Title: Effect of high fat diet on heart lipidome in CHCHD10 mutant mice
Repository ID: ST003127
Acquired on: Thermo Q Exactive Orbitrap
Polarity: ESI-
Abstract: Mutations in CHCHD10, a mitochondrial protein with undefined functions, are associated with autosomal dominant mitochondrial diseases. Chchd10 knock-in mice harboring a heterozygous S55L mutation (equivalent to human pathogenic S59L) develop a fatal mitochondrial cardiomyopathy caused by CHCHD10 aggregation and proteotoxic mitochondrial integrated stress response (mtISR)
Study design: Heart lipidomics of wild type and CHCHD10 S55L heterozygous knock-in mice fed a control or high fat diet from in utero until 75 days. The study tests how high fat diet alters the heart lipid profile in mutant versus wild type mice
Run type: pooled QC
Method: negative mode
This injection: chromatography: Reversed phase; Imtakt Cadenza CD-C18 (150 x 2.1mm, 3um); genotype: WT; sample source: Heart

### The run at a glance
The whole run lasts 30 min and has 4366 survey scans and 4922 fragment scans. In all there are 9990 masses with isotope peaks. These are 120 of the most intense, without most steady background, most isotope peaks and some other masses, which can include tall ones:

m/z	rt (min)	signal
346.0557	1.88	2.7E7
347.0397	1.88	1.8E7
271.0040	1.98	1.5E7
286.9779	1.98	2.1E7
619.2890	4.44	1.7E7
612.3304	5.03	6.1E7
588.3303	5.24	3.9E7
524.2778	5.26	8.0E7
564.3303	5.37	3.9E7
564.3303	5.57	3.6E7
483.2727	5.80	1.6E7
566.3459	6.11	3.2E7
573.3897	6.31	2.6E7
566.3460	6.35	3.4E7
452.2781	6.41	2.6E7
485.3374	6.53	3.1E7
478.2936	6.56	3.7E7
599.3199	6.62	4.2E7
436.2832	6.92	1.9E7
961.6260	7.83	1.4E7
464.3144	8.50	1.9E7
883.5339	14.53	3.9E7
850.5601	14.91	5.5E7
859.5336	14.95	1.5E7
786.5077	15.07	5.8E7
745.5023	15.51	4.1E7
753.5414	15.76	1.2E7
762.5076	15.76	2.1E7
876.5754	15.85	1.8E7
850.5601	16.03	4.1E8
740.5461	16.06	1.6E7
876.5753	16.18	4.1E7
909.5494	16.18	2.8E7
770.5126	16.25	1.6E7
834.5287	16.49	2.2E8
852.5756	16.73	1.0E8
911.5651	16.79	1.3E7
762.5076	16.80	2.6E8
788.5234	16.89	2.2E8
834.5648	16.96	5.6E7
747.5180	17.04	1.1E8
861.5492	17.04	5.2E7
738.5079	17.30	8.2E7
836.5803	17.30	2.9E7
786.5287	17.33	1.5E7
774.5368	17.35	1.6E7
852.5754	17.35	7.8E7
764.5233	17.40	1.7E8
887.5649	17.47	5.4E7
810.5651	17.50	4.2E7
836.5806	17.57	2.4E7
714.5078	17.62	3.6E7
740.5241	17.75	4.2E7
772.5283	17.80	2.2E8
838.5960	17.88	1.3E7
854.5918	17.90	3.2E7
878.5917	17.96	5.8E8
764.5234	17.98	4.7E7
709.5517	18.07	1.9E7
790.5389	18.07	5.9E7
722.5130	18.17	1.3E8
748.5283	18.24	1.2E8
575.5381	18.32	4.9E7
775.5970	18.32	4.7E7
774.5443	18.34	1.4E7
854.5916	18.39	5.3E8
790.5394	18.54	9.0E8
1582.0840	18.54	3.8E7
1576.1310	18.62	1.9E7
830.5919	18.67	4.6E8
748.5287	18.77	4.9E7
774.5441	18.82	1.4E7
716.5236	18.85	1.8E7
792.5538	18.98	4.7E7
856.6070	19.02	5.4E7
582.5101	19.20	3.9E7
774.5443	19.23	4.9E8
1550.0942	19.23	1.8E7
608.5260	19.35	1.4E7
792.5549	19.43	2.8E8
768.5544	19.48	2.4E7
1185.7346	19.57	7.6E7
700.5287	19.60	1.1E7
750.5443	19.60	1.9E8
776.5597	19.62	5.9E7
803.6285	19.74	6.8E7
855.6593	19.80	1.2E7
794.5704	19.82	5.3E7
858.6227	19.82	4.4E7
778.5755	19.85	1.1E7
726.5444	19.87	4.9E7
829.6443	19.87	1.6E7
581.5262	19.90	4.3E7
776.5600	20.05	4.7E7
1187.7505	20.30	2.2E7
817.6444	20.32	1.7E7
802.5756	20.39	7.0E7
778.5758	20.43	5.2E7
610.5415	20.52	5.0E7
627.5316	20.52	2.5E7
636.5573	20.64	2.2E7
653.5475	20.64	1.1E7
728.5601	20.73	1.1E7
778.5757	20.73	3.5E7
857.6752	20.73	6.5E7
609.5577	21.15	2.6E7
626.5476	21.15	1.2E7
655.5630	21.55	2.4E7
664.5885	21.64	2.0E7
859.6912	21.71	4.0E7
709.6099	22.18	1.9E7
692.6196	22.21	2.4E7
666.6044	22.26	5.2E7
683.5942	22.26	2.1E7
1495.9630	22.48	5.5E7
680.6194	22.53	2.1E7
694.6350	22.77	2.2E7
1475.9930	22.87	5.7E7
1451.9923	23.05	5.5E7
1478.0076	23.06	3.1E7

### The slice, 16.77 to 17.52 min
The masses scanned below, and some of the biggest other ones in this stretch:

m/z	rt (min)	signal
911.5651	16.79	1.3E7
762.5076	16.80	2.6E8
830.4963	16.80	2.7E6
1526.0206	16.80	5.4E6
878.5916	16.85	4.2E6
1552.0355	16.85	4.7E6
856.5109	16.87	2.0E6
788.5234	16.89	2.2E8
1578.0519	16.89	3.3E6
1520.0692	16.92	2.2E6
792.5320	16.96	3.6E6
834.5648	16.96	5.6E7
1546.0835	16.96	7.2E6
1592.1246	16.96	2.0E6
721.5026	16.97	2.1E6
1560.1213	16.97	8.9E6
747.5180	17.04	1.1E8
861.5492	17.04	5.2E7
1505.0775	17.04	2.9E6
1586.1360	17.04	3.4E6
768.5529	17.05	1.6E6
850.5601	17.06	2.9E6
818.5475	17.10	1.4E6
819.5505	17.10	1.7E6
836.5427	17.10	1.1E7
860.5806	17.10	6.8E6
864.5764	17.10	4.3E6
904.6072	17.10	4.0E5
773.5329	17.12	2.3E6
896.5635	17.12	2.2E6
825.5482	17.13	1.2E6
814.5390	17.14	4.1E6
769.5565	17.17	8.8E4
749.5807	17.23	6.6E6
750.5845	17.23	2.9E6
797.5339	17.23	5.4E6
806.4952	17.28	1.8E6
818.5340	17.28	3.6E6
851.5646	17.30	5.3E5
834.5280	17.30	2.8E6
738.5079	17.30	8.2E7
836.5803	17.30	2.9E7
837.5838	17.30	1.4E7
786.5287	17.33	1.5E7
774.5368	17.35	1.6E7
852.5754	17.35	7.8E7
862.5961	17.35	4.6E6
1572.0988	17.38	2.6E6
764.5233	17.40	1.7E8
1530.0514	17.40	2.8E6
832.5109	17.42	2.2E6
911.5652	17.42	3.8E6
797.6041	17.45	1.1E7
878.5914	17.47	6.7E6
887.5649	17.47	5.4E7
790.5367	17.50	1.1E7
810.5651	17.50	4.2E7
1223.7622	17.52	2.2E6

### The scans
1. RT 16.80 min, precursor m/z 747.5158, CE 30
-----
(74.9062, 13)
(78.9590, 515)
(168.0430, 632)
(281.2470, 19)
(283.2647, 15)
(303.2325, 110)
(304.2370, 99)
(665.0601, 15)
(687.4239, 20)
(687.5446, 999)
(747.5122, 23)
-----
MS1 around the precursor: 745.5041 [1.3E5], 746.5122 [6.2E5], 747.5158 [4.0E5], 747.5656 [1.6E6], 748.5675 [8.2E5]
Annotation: Tentative composition C40H76O10P-. A better scan would help confirm this. (p = 0.71) The spectrum may be mixed.
Fragment ions:
747.5122 precursor
303.2325 C20H31O2-
168.0430 C8H8O4-•
78.9590 O3P-

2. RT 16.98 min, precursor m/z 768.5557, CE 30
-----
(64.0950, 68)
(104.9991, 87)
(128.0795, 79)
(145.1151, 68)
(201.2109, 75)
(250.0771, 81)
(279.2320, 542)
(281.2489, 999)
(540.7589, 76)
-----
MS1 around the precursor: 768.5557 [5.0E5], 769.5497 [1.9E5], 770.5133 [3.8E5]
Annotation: Probably PE 38:3, C43H80NO8P, as [M-H]-. (p = 0.85).
Fragment ions:
281.2489 C18H33O2-
279.2320 C18H31O2-

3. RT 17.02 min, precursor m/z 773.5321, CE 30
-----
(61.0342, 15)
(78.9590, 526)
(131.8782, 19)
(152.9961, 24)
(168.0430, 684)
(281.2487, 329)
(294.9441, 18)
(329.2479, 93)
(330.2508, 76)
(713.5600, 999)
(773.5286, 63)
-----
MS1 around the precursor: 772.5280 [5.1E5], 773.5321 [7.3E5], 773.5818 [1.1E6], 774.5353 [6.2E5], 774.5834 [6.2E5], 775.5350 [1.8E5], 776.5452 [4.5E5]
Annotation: The ion is C42H78O10P-. (p = 0.92) Likely class: Glycerophospholipids. A better scan would help confirm this. The spectrum may be mixed.
Fragment ions:
773.5286 precursor
329.2479 C22H33O2-
281.2487 C18H33O2-
168.0430 C8H8O4-•
78.9590 O3P-

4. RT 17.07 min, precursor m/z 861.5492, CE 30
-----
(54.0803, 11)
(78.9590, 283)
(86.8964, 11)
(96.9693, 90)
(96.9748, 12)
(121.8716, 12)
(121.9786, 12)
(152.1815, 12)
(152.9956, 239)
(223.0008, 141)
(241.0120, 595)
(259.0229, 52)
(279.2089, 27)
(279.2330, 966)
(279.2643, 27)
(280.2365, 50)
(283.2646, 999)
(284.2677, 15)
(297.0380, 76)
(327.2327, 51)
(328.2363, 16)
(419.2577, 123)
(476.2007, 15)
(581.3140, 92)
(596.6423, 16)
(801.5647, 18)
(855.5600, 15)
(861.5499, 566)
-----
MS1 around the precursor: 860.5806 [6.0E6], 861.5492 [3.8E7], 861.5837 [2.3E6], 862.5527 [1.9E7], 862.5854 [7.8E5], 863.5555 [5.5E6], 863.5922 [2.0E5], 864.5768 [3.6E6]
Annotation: [M-H]- of PI 18:0_18:2, C45H83O13P (rule-based lipid annotation). Chain lengths come from the fragments; sn-positions and double-bond positions are open.
Fragment ions:
861.5499 precursor
419.2577 C21H40O6P-
327.2327 C22H31O2-
297.0380 C9H14O9P-
283.2646 C18H35O2-
279.2330 C18H31O2-
259.0229 C6H12O9P-
241.0120 C6H10O8P-
223.0008 C6H8O7P-
152.9956 C3H6O5P-
96.9693 H2O4P-
78.9590 O3P-

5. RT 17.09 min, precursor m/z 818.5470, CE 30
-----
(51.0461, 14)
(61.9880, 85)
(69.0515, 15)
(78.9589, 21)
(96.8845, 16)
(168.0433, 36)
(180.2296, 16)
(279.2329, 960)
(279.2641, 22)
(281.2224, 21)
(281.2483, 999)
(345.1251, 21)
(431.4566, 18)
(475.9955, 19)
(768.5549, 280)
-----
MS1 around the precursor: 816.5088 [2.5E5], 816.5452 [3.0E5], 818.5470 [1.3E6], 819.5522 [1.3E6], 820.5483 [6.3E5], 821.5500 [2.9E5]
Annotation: Tentative composition C44H82ClNO8P-. (p = 0.66).
Fragment ions:
281.2483 C18H33O2-
279.2329 C18H31O2-

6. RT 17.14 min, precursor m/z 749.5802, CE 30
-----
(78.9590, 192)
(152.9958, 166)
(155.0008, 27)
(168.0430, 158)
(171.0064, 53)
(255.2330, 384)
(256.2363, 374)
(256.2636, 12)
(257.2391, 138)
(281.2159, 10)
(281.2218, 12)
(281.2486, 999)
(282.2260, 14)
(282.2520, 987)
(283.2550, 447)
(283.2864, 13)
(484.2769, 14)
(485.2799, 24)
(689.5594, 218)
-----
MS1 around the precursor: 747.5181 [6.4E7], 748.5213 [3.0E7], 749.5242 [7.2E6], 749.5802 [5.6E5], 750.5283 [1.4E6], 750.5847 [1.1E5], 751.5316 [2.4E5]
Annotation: C40H82N2O8P-; most likely C39H81N2O6P as [M+HCOO]-. No structure assigned. A better scan would help confirm this. (p = 0.80) The spectrum may be mixed.
Fragment ions:
689.5594 C38H78N2O6P- (C2H4O2 lost)
281.2486 C18H33O2-
255.2330 C16H31O2-
171.0064 C3H8O6P-
168.0430 C4H11NO4P-
152.9958 C3H6O5P-
78.9590 O3P-

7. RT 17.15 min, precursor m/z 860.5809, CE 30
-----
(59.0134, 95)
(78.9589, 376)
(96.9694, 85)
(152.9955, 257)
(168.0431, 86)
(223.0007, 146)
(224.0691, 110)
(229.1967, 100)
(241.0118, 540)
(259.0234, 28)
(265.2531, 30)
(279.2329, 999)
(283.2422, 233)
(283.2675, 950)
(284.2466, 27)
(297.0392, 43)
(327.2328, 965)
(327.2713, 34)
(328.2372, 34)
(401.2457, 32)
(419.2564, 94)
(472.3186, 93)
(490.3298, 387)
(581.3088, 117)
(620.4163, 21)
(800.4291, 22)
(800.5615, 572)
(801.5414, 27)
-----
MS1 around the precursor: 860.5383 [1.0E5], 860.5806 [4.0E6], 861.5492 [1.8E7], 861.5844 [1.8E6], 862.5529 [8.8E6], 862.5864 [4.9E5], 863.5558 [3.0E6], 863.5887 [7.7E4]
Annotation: Tentative composition C49H83NO9P-. Another ion of the same compound would help confirm this. (p = 0.79).
Fragment ions:
800.5615 C47H79NO7P- (C2H4O2 lost)
490.3298 C25H49NO6P-
472.3186 C25H47NO5P-
419.2564 C21H40O6P-
327.2328 C22H31O2-
283.2422 C21H31-
279.2329 C18H31O2-
241.0118 C6H10O8P-
229.1967 C17H25-
224.0691 C7H15NO5P-
223.0007 C6H8O7P-
168.0431 C4H11NO4P-
152.9955 C3H6O5P-
96.9694 H2O4P-
78.9589 O3P-
59.0134 C2H3O2-

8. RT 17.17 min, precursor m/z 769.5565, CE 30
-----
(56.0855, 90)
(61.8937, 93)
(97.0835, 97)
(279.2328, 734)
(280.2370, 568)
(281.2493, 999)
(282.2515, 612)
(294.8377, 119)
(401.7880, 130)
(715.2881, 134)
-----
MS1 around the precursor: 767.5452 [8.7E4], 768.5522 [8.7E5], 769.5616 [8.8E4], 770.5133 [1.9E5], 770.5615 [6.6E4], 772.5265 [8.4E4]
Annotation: Probably PE 38:3, C43H80NO8P, as [M-H]-. What was isolated is the M+1 isotope of that ion. (p = 0.84)

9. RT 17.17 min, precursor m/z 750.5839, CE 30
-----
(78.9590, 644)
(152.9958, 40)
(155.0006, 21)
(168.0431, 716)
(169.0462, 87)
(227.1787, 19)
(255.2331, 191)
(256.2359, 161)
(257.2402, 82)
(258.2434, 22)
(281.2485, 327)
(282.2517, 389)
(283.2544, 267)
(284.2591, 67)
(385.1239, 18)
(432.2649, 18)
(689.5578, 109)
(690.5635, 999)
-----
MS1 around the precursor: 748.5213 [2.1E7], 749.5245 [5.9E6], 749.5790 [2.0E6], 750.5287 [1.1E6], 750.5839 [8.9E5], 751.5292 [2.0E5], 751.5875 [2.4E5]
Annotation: Tentative composition C40H82N2O8P-. What was isolated is the M+1 isotope of that ion. The spectrum may be mixed.

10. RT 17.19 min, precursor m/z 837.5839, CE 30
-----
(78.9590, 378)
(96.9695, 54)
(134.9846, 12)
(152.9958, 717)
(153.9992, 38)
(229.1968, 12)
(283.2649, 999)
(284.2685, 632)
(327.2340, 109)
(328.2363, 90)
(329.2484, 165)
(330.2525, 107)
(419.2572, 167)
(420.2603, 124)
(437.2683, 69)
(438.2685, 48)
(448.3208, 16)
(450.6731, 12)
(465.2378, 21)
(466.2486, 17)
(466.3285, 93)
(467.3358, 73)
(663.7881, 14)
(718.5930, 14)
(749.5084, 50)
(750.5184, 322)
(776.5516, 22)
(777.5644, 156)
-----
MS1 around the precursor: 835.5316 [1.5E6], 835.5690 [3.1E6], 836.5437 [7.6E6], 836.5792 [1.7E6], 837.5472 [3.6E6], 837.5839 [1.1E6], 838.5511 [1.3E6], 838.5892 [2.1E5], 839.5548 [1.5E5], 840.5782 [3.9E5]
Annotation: Tentatively the lipid PC O-38:6 (C46H82NO7P, [M+HCOO]-). What was isolated is the M+1 isotope of that ion. (p = 0.65) The spectrum may be mixed.

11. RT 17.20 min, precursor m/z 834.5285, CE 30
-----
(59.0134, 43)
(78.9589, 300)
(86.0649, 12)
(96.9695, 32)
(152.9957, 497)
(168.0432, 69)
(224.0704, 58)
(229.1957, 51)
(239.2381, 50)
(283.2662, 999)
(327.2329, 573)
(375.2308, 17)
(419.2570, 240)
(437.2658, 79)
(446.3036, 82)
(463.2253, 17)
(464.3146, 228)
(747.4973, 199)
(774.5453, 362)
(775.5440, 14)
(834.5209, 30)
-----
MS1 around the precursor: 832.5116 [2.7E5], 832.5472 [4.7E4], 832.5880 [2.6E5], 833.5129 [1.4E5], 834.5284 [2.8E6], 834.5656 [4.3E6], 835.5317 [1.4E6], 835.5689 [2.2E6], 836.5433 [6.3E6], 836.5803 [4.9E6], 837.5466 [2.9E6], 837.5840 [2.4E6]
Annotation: The ion is C46H77NO10P-. (p = 1.00) The spectrum may be mixed.
Fragment ions:
834.5209 precursor
747.4973 C43H72O8P- (C3H5NO2 lost)
464.3146 C23H47NO6P-
446.3036 C23H45NO5P-
419.2570 C21H40O6P-
327.2329 C22H31O2-
239.2381 C16H31O-
229.1957 C17H25-
168.0432 C4H11NO4P-
152.9957 C3H6O5P-
78.9589 O3P-
59.0134 C2H3O2-

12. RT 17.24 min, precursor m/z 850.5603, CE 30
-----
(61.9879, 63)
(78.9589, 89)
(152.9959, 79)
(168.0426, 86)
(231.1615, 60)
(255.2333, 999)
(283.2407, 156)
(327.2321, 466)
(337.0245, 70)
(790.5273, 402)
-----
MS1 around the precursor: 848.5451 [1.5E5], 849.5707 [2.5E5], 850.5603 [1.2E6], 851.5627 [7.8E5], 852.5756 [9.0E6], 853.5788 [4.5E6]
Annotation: Probably PC 38:6, C46H80NO8P, as [M+HCOO]-. (p = 0.80).
Fragment ions:
327.2321 C22H31O2-
255.2333 C16H31O2-
168.0426 C4H11NO4P-
152.9959 C3H6O5P-
78.9589 O3P-

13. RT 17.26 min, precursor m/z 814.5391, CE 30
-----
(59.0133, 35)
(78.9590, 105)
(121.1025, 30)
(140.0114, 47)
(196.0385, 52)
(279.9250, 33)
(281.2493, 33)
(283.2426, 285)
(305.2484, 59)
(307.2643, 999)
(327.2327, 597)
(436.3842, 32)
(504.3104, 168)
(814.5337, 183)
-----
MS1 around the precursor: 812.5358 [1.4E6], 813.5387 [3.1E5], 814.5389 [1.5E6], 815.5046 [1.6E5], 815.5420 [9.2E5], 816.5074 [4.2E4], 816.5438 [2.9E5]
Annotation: Lipid: PE 20:2_22:6 (C47H78NO8P, [M-H]-).
Fragment ions:
814.5337 precursor
327.2327 C22H31O2-
307.2643 C20H35O2-
305.2484 C20H33O2-
283.2426 C21H31-
196.0385 C5H11NO5P-
140.0114 C2H7NO4P-
78.9590 O3P-

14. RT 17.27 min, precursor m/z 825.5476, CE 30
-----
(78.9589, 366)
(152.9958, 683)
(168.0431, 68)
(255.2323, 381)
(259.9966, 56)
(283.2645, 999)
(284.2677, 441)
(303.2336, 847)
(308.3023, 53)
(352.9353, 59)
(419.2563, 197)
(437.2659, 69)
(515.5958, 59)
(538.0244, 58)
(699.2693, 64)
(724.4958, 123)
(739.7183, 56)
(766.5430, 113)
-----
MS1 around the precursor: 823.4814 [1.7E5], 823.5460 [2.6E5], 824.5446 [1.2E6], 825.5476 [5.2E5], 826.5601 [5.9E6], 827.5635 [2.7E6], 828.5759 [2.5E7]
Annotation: Lipid PS 39:4 (C45H80NO10P, [M-H]-); chains and positions are not fixed. What was isolated is the M+1 isotope of that ion. (p = 0.90)

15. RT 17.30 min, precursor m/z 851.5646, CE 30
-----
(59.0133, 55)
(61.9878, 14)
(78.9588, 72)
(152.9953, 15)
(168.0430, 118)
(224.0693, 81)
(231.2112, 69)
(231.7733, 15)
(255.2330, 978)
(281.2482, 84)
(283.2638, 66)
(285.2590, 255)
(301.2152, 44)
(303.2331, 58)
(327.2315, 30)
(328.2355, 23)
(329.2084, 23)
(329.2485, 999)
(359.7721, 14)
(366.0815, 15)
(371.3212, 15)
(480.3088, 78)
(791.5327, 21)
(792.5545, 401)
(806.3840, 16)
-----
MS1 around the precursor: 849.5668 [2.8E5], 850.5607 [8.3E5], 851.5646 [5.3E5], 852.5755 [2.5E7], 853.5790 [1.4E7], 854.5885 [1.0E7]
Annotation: Probably PC 38:6, C46H80NO8P, as [M+HCOO]-. What was isolated is the M+1 isotope of that ion. (p = 0.85)

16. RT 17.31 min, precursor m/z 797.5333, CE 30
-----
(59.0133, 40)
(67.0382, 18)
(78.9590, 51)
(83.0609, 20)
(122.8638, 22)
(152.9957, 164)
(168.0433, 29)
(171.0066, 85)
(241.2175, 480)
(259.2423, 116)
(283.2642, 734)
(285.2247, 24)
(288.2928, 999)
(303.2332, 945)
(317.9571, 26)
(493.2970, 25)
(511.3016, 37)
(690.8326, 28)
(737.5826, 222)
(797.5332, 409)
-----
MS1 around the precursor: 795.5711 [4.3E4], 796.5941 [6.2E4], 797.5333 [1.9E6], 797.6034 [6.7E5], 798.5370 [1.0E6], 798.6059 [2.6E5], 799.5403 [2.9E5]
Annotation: [M-H]- of PG 18:0_20:4, C44H79O10P (rule-based lipid annotation).
Fragment ions:
797.5332 precursor
303.2332 C20H31O2-
283.2642 C18H35O2-
259.2423 C19H31-
241.2175 C15H29O2-
171.0066 C3H8O6P-
152.9957 C3H6O5P-
78.9590 O3P-
59.0133 C2H3O2-

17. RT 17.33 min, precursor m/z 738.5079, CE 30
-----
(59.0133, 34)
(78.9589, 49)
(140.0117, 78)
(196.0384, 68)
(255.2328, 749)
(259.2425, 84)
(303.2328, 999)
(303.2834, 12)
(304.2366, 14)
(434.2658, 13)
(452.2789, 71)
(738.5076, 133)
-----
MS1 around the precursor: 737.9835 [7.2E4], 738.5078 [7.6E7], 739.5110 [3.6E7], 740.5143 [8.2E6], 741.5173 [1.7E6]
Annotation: The fragments point to phosphatidylethanolamine: PE 16:0_20:4, C41H74NO8P, [M-H]-.
Fragment ions:
738.5076 precursor
452.2789 C21H43NO7P-
303.2328 C20H31O2-
259.2425 C19H31-
255.2328 C16H31O2-
196.0384 C5H11NO5P-
140.0117 C2H7NO4P-
78.9589 O3P-

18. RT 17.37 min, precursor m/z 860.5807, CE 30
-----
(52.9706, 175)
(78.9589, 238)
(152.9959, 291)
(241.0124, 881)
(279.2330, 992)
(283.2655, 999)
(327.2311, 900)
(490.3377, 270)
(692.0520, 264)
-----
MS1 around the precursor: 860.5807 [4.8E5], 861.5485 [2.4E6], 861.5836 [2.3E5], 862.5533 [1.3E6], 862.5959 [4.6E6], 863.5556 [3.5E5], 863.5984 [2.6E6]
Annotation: Tentative composition C49H83NO9P-. Another ion of the same compound would help confirm this. (p = 0.86).
Fragment ions:
327.2311 C15H36O5P-
279.2330 C18H31O2-
241.0124 C6H10O8P-
152.9959 C3H6O5P-
78.9589 O3P-

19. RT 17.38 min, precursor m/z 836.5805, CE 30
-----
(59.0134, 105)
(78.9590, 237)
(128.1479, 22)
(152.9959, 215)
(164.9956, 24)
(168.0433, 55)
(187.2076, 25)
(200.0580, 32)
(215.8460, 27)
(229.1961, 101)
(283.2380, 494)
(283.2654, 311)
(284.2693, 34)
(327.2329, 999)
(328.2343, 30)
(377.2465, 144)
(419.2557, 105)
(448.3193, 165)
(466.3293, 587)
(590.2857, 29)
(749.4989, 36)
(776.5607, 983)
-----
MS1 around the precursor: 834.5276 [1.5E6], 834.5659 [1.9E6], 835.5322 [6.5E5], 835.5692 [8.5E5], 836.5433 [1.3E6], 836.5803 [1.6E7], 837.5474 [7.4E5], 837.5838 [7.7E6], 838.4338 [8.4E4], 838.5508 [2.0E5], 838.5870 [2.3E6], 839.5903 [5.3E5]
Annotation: Tentatively the lipid PC O-38:6 (C46H82NO7P, [M+HCOO]-). (p = 0.68).
Fragment ions:
776.5607 C45H79NO7P- (C2H4O2 lost)
466.3293 C23H49NO6P-
448.3193 C23H47NO5P-
419.2557 C21H40O6P-
377.2465 C19H38O5P-
327.2329 C22H31O2-
229.1961 C17H25-
168.0433 C4H11NO4P-
152.9959 C3H6O5P-
78.9590 O3P-
59.0134 C2H3O2-

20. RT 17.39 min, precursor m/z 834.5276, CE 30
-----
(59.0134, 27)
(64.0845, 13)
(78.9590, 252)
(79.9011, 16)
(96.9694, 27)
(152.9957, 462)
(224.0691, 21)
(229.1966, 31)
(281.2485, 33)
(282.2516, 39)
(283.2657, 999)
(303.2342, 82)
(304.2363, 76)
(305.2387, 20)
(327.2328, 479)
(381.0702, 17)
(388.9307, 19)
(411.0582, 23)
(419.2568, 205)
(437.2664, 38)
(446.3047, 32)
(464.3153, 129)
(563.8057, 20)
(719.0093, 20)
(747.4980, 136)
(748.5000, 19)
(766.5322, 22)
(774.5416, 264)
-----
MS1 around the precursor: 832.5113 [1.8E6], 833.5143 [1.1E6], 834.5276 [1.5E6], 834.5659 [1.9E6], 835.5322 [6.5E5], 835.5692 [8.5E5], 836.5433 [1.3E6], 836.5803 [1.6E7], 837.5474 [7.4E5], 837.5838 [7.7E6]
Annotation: The ion is C46H77NO10P-. (p = 1.00) The spectrum may be mixed.
Fragment ions:
747.4980 C43H72O8P- (C3H5NO2 lost)
464.3153 C23H47NO6P-
419.2568 C21H40O6P-
327.2328 C22H31O2-
152.9957 C3H6O5P-
78.9590 O3P-

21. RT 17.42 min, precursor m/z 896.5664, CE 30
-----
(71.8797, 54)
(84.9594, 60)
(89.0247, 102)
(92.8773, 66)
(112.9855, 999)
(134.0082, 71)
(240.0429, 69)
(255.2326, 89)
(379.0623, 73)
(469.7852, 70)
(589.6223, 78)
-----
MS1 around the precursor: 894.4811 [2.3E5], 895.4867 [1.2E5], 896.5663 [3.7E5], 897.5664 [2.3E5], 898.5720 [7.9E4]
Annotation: This mass peaks at the same time as that of scan 5, and together they fit one molecule, C44H82NO8P, as [M+Cl]- there and [M+CF3COO]- here. Without that clue: Tentative composition C48H83NO12P-. Another ion of the same compound would help confirm this. Much of the strong signal is not assigned to this ion.

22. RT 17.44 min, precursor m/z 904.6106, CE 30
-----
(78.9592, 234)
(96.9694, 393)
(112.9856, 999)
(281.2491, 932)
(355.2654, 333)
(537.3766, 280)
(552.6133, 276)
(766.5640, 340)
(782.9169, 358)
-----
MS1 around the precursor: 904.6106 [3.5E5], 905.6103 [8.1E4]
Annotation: The ion is C51H87NO10P-. A better scan would help confirm this. (p = 0.92).
Fragment ions:
766.5640 C47H76NO7-
281.2491 C18H33O2-
96.9694 H2O4P-
78.9592 O3P-

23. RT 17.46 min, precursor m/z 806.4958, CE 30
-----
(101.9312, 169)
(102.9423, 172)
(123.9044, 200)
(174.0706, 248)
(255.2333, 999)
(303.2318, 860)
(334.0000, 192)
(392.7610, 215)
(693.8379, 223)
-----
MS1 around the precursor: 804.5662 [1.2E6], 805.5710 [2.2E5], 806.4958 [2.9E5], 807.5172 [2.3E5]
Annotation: Comes out with scan 17, and together they fit one molecule, C41H74NO8P, as [M-H]- there and [M-H+HCOONa]- here. The ion is then C42H74NNaO10P-.

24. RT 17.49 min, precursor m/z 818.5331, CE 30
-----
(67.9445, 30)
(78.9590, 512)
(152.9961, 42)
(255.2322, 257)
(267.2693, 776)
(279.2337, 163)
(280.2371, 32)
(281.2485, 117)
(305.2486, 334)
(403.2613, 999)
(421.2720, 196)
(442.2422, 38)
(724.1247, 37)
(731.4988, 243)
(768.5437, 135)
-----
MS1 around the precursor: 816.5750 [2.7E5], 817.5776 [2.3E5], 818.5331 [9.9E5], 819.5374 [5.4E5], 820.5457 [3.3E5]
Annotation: Tentatively the lipid PS O-40:7 (C46H78NO9P, [M-H]-). (p = 0.65).
Fragment ions:
421.2720 C21H42O6P-
403.2613 C21H40O5P-
305.2486 C20H33O2-
281.2485 C18H33O2-
279.2337 C18H31O2-
267.2693 C18H35O-
255.2322 C16H31O2-
152.9961 C3H6O5P-
78.9590 O3P-

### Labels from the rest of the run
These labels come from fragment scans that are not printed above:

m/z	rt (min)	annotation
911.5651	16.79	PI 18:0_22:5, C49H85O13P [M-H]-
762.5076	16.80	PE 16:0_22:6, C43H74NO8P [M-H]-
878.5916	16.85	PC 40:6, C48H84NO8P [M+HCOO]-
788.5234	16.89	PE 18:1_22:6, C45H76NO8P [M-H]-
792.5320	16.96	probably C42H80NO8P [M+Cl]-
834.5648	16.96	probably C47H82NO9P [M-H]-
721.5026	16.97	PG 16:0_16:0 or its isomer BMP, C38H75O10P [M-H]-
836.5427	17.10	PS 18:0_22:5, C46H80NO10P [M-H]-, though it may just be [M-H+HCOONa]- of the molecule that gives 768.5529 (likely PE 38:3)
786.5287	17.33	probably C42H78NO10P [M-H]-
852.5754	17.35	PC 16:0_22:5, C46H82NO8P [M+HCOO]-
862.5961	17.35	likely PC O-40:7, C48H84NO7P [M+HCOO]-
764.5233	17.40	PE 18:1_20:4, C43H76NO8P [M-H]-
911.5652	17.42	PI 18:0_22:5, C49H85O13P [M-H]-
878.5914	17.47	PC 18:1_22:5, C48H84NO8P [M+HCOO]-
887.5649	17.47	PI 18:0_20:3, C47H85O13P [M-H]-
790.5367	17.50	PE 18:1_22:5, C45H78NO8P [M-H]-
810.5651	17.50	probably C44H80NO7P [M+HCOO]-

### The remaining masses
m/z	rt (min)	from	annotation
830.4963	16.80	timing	probably [M-H+HCOONa]- of the molecule that gives 762.5076 (PE 16:0_22:6)
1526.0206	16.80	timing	probably [2M-H]- of the molecule that gives 762.5076 (PE 16:0_22:6)
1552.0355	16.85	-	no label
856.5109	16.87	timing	probably [M-H+HCOONa]- of the molecule that gives 788.5234 (PE 18:1_22:6)
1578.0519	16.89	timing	probably [2M-H]- of the molecule that gives 788.5234 (PE 18:1_22:6)
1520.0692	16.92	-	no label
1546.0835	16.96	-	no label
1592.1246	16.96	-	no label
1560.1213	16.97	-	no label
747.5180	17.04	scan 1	tentatively C40H76O10P- (the spectrum may be mixed)
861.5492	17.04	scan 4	PI 18:0_18:2, C45H83O13P [M-H]-
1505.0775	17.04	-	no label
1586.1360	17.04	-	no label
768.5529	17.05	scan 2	likely PE 38:3, C43H80NO8P [M-H]-
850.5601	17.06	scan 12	likely PC 38:6, C46H80NO8P [M+HCOO]-
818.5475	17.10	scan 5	tentatively C44H82ClNO8P-, which with 864.5764 fits [M+Cl]- of C44H82NO8P
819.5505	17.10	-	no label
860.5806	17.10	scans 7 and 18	tentatively C49H83NO9P-
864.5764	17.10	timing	probably [M-H+CH3COONa]- of the molecule that gives 818.5475 (tentatively C44H82NO8P)
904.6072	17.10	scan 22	probably C51H87NO10P-
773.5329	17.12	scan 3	probably C42H78O10P- (the spectrum may be mixed)
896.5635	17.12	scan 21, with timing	tentatively C48H83NO12P- (the spectrum may be mixed), though it may just be [M+CF3COO]- of the molecule that gives 818.5475 (tentatively C44H82NO8P)
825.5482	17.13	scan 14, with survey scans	probably an isotope peak of 824.5444
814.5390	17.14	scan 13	PE 20:2_22:6, C47H78NO8P [M-H]-
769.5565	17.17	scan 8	perhaps an isotope peak of C43H79NO8P-
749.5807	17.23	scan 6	probably C39H81N2O6P [M+HCOO]- (the spectrum may be mixed)
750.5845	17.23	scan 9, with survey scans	probably an isotope peak of 749.5807
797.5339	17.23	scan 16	PG 18:0_20:4 or its isomer BMP, C44H79O10P [M-H]-
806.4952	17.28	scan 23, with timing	probably [M-H+HCOONa]- of the molecule that gives 738.5079 (PE 16:0_20:4)
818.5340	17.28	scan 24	tentatively PS O-40:7, C46H78NO9P [M-H]-
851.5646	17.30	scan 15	perhaps an isotope peak of C47H81NO10P-
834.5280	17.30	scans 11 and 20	C46H77NO10P- (the spectrum may be mixed)
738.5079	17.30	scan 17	PE 16:0_20:4, C41H74NO8P [M-H]-
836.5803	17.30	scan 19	tentatively PC O-38:6, C46H82NO7P [M+HCOO]-
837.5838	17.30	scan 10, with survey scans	probably an isotope peak of 836.5803
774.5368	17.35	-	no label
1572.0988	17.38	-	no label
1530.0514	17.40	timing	probably [2M-H]- of the molecule that gives 764.5233 (PE 18:1_20:4)
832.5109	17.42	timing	probably [M-H+HCOONa]- of the molecule that gives 764.5233 (PE 18:1_20:4)
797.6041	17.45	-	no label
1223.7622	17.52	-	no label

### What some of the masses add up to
- At 16.80 min, 3 masses probably come from one molecule, PE 16:0_22:6 (C43H74NO8P): 762.5076 [M-H]-, 830.4963 [M-H+HCOONa]- and 1526.0206 [2M-H]-.
- At 16.89 min, 3 masses probably come from one molecule, PE 18:1_22:6 (C45H76NO8P): 788.5234 [M-H]-, 856.5109 [M-H+HCOONa]- and 1578.0519 [2M-H]-.
- At 17.10 min, 2 masses probably come from one molecule, C44H82NO8P: 818.5475 [M+Cl]- and 864.5764 [M-H+CH3COONa]-.
- At 17.30 min, 2 masses probably come from one molecule, PE 16:0_20:4 (C41H74NO8P): 738.5079 [M-H]- and 806.4952 [M-H+HCOONa]-.
- At 17.40 min, 3 masses probably come from one molecule, PE 18:1_20:4 (C43H76NO8P): 764.5233 [M-H]-, 832.5109 [M-H+HCOONa]- and 1530.0514 [2M-H]-.